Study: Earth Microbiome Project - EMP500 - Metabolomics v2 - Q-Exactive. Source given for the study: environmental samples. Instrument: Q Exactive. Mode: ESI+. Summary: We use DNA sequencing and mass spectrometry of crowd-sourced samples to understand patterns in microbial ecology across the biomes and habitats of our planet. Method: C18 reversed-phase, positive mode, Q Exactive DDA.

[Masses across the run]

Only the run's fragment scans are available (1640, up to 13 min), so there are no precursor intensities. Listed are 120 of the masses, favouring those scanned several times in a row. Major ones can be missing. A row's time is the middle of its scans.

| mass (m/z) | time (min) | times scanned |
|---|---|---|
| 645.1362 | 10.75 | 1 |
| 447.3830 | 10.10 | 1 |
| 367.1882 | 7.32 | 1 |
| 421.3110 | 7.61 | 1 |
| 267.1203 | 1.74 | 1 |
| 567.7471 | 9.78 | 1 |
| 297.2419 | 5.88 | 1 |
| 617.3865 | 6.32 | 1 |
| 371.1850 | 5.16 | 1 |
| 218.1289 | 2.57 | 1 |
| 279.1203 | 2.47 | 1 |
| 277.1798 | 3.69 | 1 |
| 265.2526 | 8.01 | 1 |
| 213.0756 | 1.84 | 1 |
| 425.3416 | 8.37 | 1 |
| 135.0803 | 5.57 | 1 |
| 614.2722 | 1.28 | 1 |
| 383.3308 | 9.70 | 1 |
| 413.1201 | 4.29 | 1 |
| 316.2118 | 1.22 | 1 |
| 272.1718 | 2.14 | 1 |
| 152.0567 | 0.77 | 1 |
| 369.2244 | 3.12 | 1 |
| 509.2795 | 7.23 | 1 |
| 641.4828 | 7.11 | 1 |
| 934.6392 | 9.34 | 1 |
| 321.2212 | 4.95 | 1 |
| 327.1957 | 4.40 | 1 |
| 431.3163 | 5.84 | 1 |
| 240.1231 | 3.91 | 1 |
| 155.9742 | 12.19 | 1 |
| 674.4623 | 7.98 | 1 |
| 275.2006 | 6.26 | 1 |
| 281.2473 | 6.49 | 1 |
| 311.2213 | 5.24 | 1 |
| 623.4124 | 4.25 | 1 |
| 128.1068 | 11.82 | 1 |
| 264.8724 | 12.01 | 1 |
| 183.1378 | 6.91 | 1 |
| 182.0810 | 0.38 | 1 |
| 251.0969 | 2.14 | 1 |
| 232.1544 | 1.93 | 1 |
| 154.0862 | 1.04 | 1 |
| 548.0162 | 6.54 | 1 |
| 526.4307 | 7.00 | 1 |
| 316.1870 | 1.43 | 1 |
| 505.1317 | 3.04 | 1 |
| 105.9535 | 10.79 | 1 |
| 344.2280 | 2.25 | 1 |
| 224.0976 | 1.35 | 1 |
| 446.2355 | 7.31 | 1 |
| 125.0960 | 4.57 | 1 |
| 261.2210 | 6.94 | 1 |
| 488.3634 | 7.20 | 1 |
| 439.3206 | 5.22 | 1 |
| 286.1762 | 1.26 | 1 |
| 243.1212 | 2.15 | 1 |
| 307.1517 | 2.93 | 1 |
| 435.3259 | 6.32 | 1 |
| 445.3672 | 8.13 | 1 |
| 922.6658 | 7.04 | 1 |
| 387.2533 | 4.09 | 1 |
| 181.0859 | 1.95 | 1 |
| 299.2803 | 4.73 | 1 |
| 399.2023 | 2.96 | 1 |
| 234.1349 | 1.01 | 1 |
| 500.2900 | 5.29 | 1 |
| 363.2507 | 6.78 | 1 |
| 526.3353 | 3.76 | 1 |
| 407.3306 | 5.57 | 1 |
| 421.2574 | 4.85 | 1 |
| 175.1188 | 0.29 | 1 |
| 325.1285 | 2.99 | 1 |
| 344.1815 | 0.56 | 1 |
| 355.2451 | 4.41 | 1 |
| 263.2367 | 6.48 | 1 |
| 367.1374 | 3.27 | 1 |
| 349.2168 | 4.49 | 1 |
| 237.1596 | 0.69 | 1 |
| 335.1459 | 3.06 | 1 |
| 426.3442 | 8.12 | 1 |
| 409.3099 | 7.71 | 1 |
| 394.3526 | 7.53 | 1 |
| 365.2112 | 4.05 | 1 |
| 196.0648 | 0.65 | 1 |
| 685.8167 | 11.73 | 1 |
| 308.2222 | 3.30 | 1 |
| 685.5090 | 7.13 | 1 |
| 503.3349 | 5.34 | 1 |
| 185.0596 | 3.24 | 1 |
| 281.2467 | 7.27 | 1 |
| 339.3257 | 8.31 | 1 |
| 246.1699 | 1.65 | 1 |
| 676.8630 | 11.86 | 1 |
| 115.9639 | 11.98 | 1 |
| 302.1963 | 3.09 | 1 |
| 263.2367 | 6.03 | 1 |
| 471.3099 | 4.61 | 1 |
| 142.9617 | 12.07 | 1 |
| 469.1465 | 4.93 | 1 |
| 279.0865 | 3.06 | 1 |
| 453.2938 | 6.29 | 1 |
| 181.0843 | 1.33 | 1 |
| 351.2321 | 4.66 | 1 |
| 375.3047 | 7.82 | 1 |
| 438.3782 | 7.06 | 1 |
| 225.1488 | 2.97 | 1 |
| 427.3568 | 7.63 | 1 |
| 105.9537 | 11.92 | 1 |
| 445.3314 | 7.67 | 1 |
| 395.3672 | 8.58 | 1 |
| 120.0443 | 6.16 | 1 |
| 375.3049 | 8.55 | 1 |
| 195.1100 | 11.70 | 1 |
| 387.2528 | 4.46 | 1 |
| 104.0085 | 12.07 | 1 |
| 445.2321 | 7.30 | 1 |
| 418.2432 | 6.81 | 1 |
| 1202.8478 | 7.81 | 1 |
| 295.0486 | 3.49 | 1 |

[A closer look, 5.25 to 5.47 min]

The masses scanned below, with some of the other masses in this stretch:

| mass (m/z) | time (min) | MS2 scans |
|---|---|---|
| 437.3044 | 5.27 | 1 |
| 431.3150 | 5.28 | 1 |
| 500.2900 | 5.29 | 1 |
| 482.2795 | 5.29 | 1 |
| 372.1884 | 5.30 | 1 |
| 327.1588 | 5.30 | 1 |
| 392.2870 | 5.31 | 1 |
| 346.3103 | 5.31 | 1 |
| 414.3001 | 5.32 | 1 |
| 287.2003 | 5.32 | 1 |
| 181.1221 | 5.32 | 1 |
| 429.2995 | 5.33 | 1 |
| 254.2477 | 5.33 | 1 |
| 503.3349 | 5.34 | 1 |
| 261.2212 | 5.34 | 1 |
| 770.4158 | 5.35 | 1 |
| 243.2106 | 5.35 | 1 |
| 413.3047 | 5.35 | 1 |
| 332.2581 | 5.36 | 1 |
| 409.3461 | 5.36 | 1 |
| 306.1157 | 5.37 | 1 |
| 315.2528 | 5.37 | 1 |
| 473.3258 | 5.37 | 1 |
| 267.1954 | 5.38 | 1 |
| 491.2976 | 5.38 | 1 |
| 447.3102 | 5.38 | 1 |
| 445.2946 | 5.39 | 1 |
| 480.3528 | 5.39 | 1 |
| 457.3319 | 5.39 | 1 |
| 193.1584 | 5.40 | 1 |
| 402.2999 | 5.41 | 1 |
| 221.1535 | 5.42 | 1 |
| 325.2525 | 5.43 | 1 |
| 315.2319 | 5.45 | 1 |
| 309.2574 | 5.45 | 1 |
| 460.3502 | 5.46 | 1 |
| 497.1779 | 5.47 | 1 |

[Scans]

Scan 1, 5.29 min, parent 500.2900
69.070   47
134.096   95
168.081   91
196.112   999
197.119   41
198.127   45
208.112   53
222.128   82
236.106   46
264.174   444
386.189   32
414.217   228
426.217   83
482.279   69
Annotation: C31H38N3O3+; most likely C31H37N3O3 as [M+H]+. No structure assigned.
Peak assignments:
  69.070 C5H9+
  134.096 C9H12N+
  168.081 C12H10N+
  196.112 C14H14N+
  198.127 C14H16N+
  208.112 C15H14N+
  222.128 C16H16N+
  236.106 C16H14NO+
  264.174 C19H22N+
  414.217 C26H28N3O2+ loss of C5H10O
  426.217 C27H28N3O2+ loss of C4H10O
  482.279 C31H36N3O2+ loss of H2O

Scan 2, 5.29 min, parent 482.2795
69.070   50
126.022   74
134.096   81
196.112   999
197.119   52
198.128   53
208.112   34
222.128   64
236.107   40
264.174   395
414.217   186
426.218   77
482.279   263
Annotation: Elutes with scan 1, and together they fit one molecule, C31H37N3O3, as [M+H]+ there and [M+H-H2O]+ here. So this ion is probably C31H36N3O2+.
Peak assignments:
  69.070 C5H9+
  134.096 C9H12N+
  196.112 C14H14N+
  198.128 C14H16N+
  222.128 C16H16N+
  236.107 C16H14NO+
  264.174 C19H22N+
  414.217 C26H28N3O2+ loss of C5H8
  426.218 C27H28N3O2+ loss of C4H8
  482.279 C31H36N3O2+ precursor

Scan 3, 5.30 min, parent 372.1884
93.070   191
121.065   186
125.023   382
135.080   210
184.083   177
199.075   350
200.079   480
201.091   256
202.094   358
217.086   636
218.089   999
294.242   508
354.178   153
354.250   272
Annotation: Mass differences fit H2O to 354.178. Low-mass fragments fit 135.080 C9H11O+, 125.023 C6H5O3+, 121.065 C8H9O+, 93.070 C7H9+. Formula: undetermined. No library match.

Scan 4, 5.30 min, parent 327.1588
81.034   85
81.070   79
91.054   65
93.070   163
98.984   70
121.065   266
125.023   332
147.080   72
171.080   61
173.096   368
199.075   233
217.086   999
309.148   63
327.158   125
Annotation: Ion formula C20H23O4+; adduct and structure open.
Peak assignments:
  81.034 C5H5O+
  81.070 C6H9+
  91.054 C7H7+
  93.070 C7H9+
  121.065 C8H9O+
  125.023 C6H5O3+
  147.080 C10H11O+
  171.080 C12H11O+
  173.096 C12H13O+
  199.075 C13H11O2+
  217.086 C13H13O3+
  309.148 C20H21O3+ loss of H2O
  327.158 C20H23O4+ precursor

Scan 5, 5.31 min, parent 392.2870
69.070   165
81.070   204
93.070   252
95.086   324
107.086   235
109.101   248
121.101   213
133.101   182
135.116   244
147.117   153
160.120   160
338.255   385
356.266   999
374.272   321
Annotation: Mass differences fit 2 H2O to 356.266, 3 H2O to 338.255. Low-mass fragments fit 147.117 C11H15+, 135.116 C10H15+, 133.101 C10H13+, 109.101 C8H13+, 107.086 C8H11+, 95.086 C7H11+, 93.070 C7H9+, 81.070 C6H9+, 69.070 C5H9+. Formula: undetermined. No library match.

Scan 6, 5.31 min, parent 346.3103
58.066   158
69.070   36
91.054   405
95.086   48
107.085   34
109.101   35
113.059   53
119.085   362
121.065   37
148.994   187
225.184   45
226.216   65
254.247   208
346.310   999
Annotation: Ion formula C23H40NO+; adduct and structure open.
Peak assignments:
  58.066 C3H8N+
  69.070 C5H9+
  91.054 C7H7+
  95.086 C7H11+
  107.085 C8H11+
  109.101 C8H13+
  119.085 C9H11+
  121.065 C8H9O+
  226.216 C14H28NO+
  254.247 C16H32NO+ loss of C7H8
  346.310 C23H40NO+ precursor

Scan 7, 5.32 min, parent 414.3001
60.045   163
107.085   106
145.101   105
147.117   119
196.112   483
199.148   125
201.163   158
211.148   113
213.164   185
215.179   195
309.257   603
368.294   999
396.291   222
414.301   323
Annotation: Ion formula C26H40NO3+; adduct and structure open.
Peak assignments:
  60.045 C2H6NO+
  107.085 C8H11+
  145.101 C11H13+
  147.117 C11H15+
  196.112 C14H14N+
  199.148 C15H19+
  201.163 C15H21+
  211.148 C16H19+
  213.164 C16H21+
  215.179 C16H23+
  309.257 C23H33+
  368.294 C25H38NO+ loss of CH2O2
  396.291 C26H38NO2+ loss of H2O
  414.301 C26H40NO3+ precursor

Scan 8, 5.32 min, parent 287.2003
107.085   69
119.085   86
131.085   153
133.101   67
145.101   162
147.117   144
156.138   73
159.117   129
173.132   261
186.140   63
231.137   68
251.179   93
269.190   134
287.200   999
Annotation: Ion formula C19H27O2+; adduct and structure open.
Peak assignments:
  107.085 C8H11+
  119.085 C9H11+
  131.085 C10H11+
  133.101 C10H13+
  145.101 C11H13+
  147.117 C11H15+
  159.117 C12H15+
  173.132 C13H17+
  186.140 C14H18+•
  231.137 C15H19O2+ loss of C4H8
  251.179 C19H23+ loss of 2 H2O
  269.190 C19H25O+ loss of H2O
  287.200 C19H27O2+ precursor

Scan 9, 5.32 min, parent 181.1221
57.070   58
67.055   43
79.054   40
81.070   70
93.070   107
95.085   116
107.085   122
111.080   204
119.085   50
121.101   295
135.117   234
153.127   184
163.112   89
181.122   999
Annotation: C11H17O2+; most likely C11H16O2 as [M+H]+. No structure assigned.
Peak assignments:
  57.070 C4H9+
  67.055 C5H7+
  79.054 C6H7+
  81.070 C6H9+
  93.070 C7H9+ loss of C4H8O2
  95.085 C7H11+ loss of C4H6O2
  107.085 C8H11+ loss of C3H6O2
  111.080 C7H11O+ loss of C4H6O
  119.085 C9H11+ loss of C2H6O2
  135.117 C10H15+ loss of CH2O2
  153.127 C10H17O+ loss of CO
  163.112 C11H15O+ loss of H2O
  181.122 C11H17O2+ precursor

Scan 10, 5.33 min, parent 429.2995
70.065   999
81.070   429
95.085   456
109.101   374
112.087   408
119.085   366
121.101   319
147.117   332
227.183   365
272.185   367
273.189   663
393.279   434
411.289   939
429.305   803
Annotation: Mass differences fit H2O to 411.289, 2 H2O to 393.279. Low-mass fragments fit 147.117 C11H15+, 119.085 C9H11+, 112.087 C5H10N3+, 109.101 C8H13+, 95.085 C7H11+, 81.070 C6H9+, 70.065 C4H8N+. Ranked ion formulas (unconfirmed): C20H41N6O2S+ 0.18. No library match.

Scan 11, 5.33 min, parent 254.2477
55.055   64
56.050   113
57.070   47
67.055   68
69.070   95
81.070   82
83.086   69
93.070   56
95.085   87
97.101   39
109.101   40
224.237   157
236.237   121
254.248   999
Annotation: Ion formula C16H32NO+; adduct and structure open.
Peak assignments:
  55.055 C4H7+
  56.050 C3H6N+
  57.070 C4H9+
  67.055 C5H7+
  69.070 C5H9+
  81.070 C6H9+
  83.086 C6H11+
  93.070 C7H9+
  95.085 C7H11+
  97.101 C7H13+
  109.101 C8H13+
  224.237 C15H30N+ loss of CH2O
  236.237 C16H30N+ loss of H2O
  254.248 C16H32NO+ precursor

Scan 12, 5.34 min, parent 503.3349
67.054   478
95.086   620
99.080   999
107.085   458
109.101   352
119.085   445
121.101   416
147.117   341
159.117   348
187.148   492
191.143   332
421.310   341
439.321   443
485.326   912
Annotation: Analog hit: Asiatic Acid | CC1CCC2(C(=O)O)CCC3(C)C(=CCC4C5(C)CC(O)C(O)C(C)(CO)C5CCC43C)C2C1C | [M+H-H2O]+ | delta +31.9898 | +O2. That gives C30H47O6+. The scaffold is a hypothesis.
Peak assignments:
  67.054 C5H7+
  95.086 C7H11+
  107.085 C8H11+
  109.101 C8H13+
  119.085 C9H11+
  147.117 C11H15+
  159.117 C12H15+
  187.148 C14H19+
  191.143 C13H19O+
  439.321 C29H43O3+ loss of CH2O2 + H2O
  485.326 C30H45O5+ loss of H2O

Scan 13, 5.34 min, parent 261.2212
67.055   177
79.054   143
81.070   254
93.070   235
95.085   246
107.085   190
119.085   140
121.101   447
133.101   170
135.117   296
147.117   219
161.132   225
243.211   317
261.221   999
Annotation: Ion formula C18H29O+; adduct and structure open.
Peak assignments:
  67.055 C5H7+
  79.054 C6H7+
  81.070 C6H9+
  93.070 C7H9+
  95.085 C7H11+
  107.085 C8H11+
  119.085 C9H11+
  133.101 C10H13+
  135.117 C10H15+
  147.117 C11H15+
  161.132 C12H17+
  243.211 C18H27+ loss of H2O
  261.221 C18H29O+ precursor

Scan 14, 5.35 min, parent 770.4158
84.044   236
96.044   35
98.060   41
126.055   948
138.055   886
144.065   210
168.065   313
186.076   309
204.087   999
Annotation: Low-mass fragments fit 168.065 C8H10NO3+, 144.065 C6H10NO3+, 138.055 C7H8NO2+, 126.055 C6H8NO2+, 84.044 C4H6NO+. Formula: undetermined. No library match.

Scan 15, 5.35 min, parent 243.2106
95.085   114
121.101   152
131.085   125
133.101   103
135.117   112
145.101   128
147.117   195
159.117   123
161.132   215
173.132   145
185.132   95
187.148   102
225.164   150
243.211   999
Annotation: Ion formula C18H27+; adduct and structure open.
Peak assignments:
  95.085 C7H11+
  131.085 C10H11+
  133.101 C10H13+
  135.117 C10H15+
  145.101 C11H13+ loss of C7H14
  147.117 C11H15+ loss of C7H12
  159.117 C12H15+ loss of C6H12
  161.132 C12H17+ loss of C6H10
  173.132 C13H17+ loss of C5H10
  185.132 C14H17+ loss of C4H10
  187.148 C14H19+ loss of C4H8
  243.211 C18H27+ precursor
Candidates for C18H28O [M+H-H2O]+, with the chance of each:
  CCC=CCC=CCC=CC=CC(O)CC=CCC (in silico), p=4%
  CCC=CCC=CC=CC(O)CC=CCC=CCC (in silico), p=3%
  CCC=CCC=CCC=CCC=CC=CC(O)CC (in silico), p=3%
  something else, p=90%

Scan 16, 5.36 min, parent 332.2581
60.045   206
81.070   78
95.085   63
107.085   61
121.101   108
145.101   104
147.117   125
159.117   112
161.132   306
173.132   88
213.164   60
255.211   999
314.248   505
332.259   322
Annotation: C21H34NO2+; most likely C21H33NO2 as [M+H]+. No structure assigned. Class: Steroids and steroid derivatives.
Peak assignments:
  60.045 C2H6NO+
  81.070 C6H9+
  95.085 C7H11+
  107.085 C8H11+
  145.101 C11H13+
  147.117 C11H15+
  159.117 C12H15+
  161.132 C12H17+
  173.132 C13H17+
  213.164 C16H21+
  255.211 C19H27+ loss of C2H7NO2
  314.248 C21H32NO+ loss of H2O
  332.259 C21H34NO2+ precursor

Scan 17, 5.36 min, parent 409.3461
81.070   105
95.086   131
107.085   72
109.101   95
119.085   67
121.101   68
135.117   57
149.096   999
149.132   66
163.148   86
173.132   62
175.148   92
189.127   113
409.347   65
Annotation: Tentative composition C29H45O+.
Peak assignments:
  81.070 C6H9+
  95.086 C7H11+
  107.085 C8H11+
  109.101 C8H13+
  119.085 C9H11+
  135.117 C10H15+
  149.096 C10H13O+
  149.132 C11H17+
  163.148 C12H19+
  173.132 C13H17+
  175.148 C13H19+
  189.127 C13H17O+
  409.347 C29H45O+ precursor

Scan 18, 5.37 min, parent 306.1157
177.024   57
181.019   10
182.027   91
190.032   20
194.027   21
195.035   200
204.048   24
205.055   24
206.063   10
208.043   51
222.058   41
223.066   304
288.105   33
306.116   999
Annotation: C16H20NO3S+; most likely C16H19NO3S as [M+H]+. No structure assigned.
Peak assignments:
  177.024 C9H7NOS+•
  182.027 C8H8NO2S+
  190.032 C10H8NOS+
  194.027 C9H8NO2S+
  195.035 C9H9NO2S+•
  204.048 C11H10NOS+
  208.043 C10H10NO2S+ loss of C6H10O
  222.058 C11H12NO2S+ loss of C5H8O
  223.066 C11H13NO2S+•
  288.105 C16H18NO2S+ loss of H2O
  306.116 C16H20NO3S+ precursor

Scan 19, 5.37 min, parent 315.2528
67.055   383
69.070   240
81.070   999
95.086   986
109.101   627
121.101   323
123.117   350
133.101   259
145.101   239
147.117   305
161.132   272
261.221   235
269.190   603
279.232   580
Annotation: C18H35O4+; most likely C18H34O4 as [M+H]+. No structure assigned. Class: Fatty Acyls.
Peak assignments:
  67.055 C5H7+
  69.070 C5H9+
  81.070 C6H9+
  95.086 C7H11+
  109.101 C8H13+
  123.117 C9H15+
  133.101 C10H13+
  145.101 C11H13+
  147.117 C11H15+
  161.132 C12H17+
  261.221 C18H29O+ loss of 3 H2O
  279.232 C18H31O2+ loss of 2 H2O

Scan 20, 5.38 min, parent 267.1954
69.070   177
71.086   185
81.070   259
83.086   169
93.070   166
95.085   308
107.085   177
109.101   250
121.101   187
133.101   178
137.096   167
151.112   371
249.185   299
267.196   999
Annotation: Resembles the [M+H]+ spectrum of FA 18:3;O (m/z 295.2268); the precursor differs by -C2H4. Ion C16H27O3+, neutral C16H26O3. Treat the relationship as a lead only.
Peak assignments:
  69.070 C5H9+
  71.086 C5H11+
  81.070 C6H9+
  83.086 C6H11+
  93.070 C7H9+
  95.085 C7H11+
  107.085 C8H11+
  109.101 C8H13+
  133.101 C10H13+
  137.096 C9H13O+
  151.112 C10H15O+
  249.185 C16H25O2+ loss of H2O
  267.196 C16H27O3+ precursor

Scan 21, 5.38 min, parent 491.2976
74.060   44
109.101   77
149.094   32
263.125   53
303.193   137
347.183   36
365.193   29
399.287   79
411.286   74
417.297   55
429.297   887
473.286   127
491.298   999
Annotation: C26H44NaO7+; most likely C26H44O7 as [M+Na]+. No structure assigned.
Peak assignments:
  109.101 C8H13+
  263.125 C13H20NaO4+
  303.193 C17H28NaO3+
  347.183 C18H28NaO5+
  399.287 C24H40NaO3+ loss of C2H4O4
  411.286 C25H40NaO3+ loss of CH4O4
  417.297 C24H42NaO4+ loss of C2H2O3
  429.297 C25H42NaO4+ loss of CH2O3
  473.286 C26H42NaO6+ loss of H2O
  491.298 C26H44NaO7+ precursor

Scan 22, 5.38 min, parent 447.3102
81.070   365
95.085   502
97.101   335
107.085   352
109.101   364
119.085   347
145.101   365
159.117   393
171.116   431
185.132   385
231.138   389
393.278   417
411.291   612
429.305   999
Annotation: Ion formula C27H43O5+; adduct and structure open.
Peak assignments:
  81.070 C6H9+
  95.085 C7H11+
  97.101 C7H13+
  107.085 C8H11+
  109.101 C8H13+
  119.085 C9H11+
  145.101 C11H13+
  159.117 C12H15+
  171.116 C13H15+
  185.132 C14H17+
  231.138 C15H19O2+
  393.278 C27H37O2+ loss of 3 H2O

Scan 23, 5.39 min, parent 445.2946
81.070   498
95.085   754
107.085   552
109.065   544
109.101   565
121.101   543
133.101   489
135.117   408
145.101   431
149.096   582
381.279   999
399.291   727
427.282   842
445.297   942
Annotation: Ion formula C27H41O5+; adduct and structure open.
Peak assignments:
  81.070 C6H9+
  95.085 C7H11+
  107.085 C8H11+
  109.065 C7H9O+
  109.101 C8H13+
  133.101 C10H13+
  135.117 C10H15+
  145.101 C11H13+
  149.096 C10H13O+
  381.279 C26H37O2+ loss of CH2O2 + H2O
  445.297 C27H41O5+ precursor

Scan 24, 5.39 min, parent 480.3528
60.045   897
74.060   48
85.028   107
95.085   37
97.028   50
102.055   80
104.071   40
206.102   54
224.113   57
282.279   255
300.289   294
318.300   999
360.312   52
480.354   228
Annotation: Ion formula C24H50NO8+; adduct and structure open.
Peak assignments:
  60.045 C2H6NO+
  74.060 C3H8NO+
  85.028 C4H5O2+
  97.028 C5H5O2+
  102.055 C4H8NO2+
  104.071 C4H10NO2+
  206.102 C8H16NO5+
  224.113 C8H18NO6+
  282.279 C18H36NO+
  300.289 C18H38NO2+
  318.300 C18H40NO3+
  360.312 C20H42NO4+
  480.354 C24H50NO8+ precursor

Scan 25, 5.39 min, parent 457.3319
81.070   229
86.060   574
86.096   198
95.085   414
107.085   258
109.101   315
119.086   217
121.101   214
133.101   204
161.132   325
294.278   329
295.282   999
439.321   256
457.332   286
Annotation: Mass differences fit H2O to 439.321. Low-mass fragments fit 161.132 C12H17+, 133.101 C10H13+, 119.086 C9H11+, 109.101 C8H13+, 107.085 C8H11+, 95.085 C7H11+, 86.096 C5H12N+, 86.060 C4H8NO+, 81.070 C6H9+. Formula: undetermined. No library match.

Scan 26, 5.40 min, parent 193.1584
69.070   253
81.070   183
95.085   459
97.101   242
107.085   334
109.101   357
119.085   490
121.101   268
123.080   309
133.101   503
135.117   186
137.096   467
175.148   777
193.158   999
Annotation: Ion formula C13H21O+; adduct and structure open.
Peak assignments:
  69.070 C5H9+
  81.070 C6H9+
  95.085 C7H11+ loss of C6H10O
  97.101 C7H13+ loss of C6H8O
  107.085 C8H11+ loss of C5H10O
  109.101 C8H13+ loss of C5H8O
  119.085 C9H11+ loss of C4H10O
  123.080 C8H11O+ loss of C5H10
  133.101 C10H13+ loss of C3H8O
  135.117 C10H15+ loss of C3H6O
  137.096 C9H13O+ loss of C4H8
  175.148 C13H19+ loss of H2O
  193.158 C13H21O+ precursor

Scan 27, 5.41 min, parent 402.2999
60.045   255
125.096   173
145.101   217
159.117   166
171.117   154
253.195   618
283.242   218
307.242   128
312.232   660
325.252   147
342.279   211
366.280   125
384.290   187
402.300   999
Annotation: Ion formula C25H40NO3+; adduct and structure open.
Peak assignments:
  60.045 C2H6NO+
  125.096 C8H13O+
  145.101 C11H13+
  159.117 C12H15+
  171.117 C13H15+
  253.195 C19H25+
  283.242 C21H31+
  307.242 C23H31+
  312.232 C21H30NO+ loss of C4H10O2
  325.252 C23H33O+ loss of C2H7NO2
  342.279 C23H36NO+ loss of C2H4O2
  366.280 C25H36NO+ loss of 2 H2O
  384.290 C25H38NO2+ loss of H2O
  402.300 C25H40NO3+ precursor

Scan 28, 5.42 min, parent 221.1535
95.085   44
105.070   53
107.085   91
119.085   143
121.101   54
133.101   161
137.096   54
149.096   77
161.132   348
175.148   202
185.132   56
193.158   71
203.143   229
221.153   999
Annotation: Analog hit: Walleminone | C=C1CC(O)C(O)C(C)C(=O)CC2C1CC2(C)C | [M+H-H2O]+ | delta -14.0157 | -CH2. Ion formula C14H21O2+. The scaffold is a hypothesis.
Peak assignments:
  95.085 C7H11+
  105.070 C8H9+
  107.085 C8H11+
  119.085 C9H11+
  133.101 C10H13+ loss of C4H8O2
  137.096 C9H13O+ loss of C5H8O
  149.096 C10H13O+ loss of C4H8O
  161.132 C12H17+ loss of C2H4O2
  175.148 C13H19+ loss of CH2O2
  185.132 C14H17+ loss of 2 H2O
  203.143 C14H19O+ loss of H2O
  221.153 C14H21O2+ precursor

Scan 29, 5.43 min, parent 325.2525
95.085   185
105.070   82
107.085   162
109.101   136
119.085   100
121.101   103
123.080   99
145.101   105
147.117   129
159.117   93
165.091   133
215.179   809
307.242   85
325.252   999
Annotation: Ion formula C23H33O+; adduct and structure open.
Peak assignments:
  95.085 C7H11+
  105.070 C8H9+
  107.085 C8H11+
  109.101 C8H13+
  119.085 C9H11+
  123.080 C8H11O+
  145.101 C11H13+
  147.117 C11H15+
  159.117 C12H15+
  215.179 C16H23+
  307.242 C23H31+ loss of H2O
  325.252 C23H33O+ precursor

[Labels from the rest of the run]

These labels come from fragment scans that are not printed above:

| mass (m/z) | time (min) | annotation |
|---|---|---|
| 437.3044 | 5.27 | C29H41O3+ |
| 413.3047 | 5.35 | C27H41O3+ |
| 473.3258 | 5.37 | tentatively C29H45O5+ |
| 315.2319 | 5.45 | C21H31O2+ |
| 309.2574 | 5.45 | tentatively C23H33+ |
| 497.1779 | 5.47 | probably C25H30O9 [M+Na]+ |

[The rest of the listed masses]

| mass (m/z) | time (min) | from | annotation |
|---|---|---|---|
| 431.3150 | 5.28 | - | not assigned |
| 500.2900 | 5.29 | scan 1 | probably C31H37N3O3 [M+H]+ |
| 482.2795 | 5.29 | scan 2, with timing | probably [M+H-H2O]+ of the molecule that gives 500.2900 (C31H37N3O3) |
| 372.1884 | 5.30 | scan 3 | not assigned |
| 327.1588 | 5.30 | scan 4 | C20H23O4+ |
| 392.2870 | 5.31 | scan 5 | not assigned |
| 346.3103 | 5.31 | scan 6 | C23H40NO+ |
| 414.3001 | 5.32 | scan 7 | C26H40NO3+ |
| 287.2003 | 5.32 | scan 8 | C19H27O2+ |
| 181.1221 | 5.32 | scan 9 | probably C11H16O2 [M+H]+ |
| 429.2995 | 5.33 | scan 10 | not assigned |
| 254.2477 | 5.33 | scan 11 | C16H32NO+ |
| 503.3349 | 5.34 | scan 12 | C30H47O6+ |
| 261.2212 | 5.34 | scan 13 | C18H29O+ |
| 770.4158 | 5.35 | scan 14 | not assigned |
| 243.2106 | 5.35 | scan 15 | C18H27+ |
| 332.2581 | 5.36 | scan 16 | probably C21H33NO2 [M+H]+ |
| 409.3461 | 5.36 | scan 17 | tentatively C29H45O+ |
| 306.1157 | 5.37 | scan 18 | probably C16H19NO3S [M+H]+ |
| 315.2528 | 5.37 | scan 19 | probably C18H34O4 [M+H]+ |
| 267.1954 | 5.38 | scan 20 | probably C16H26O3 [M+H]+ |
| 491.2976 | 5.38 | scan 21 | probably C26H44O7 [M+Na]+ |
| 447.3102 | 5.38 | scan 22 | C27H43O5+ |
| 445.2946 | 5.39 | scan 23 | C27H41O5+ |
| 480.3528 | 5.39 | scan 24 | C24H50NO8+ |
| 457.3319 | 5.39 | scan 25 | not assigned |
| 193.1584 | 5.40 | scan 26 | C13H21O+ |
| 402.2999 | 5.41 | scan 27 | C25H40NO3+ |
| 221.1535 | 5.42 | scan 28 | C14H21O2+ |
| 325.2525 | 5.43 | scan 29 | C23H33O+ |
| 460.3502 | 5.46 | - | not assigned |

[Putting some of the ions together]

- At 5.29 min, 2 masses probably come from one molecule, C31H37N3O3: 500.2900 [M+H]+ and 482.2795 [M+H-H2O]+.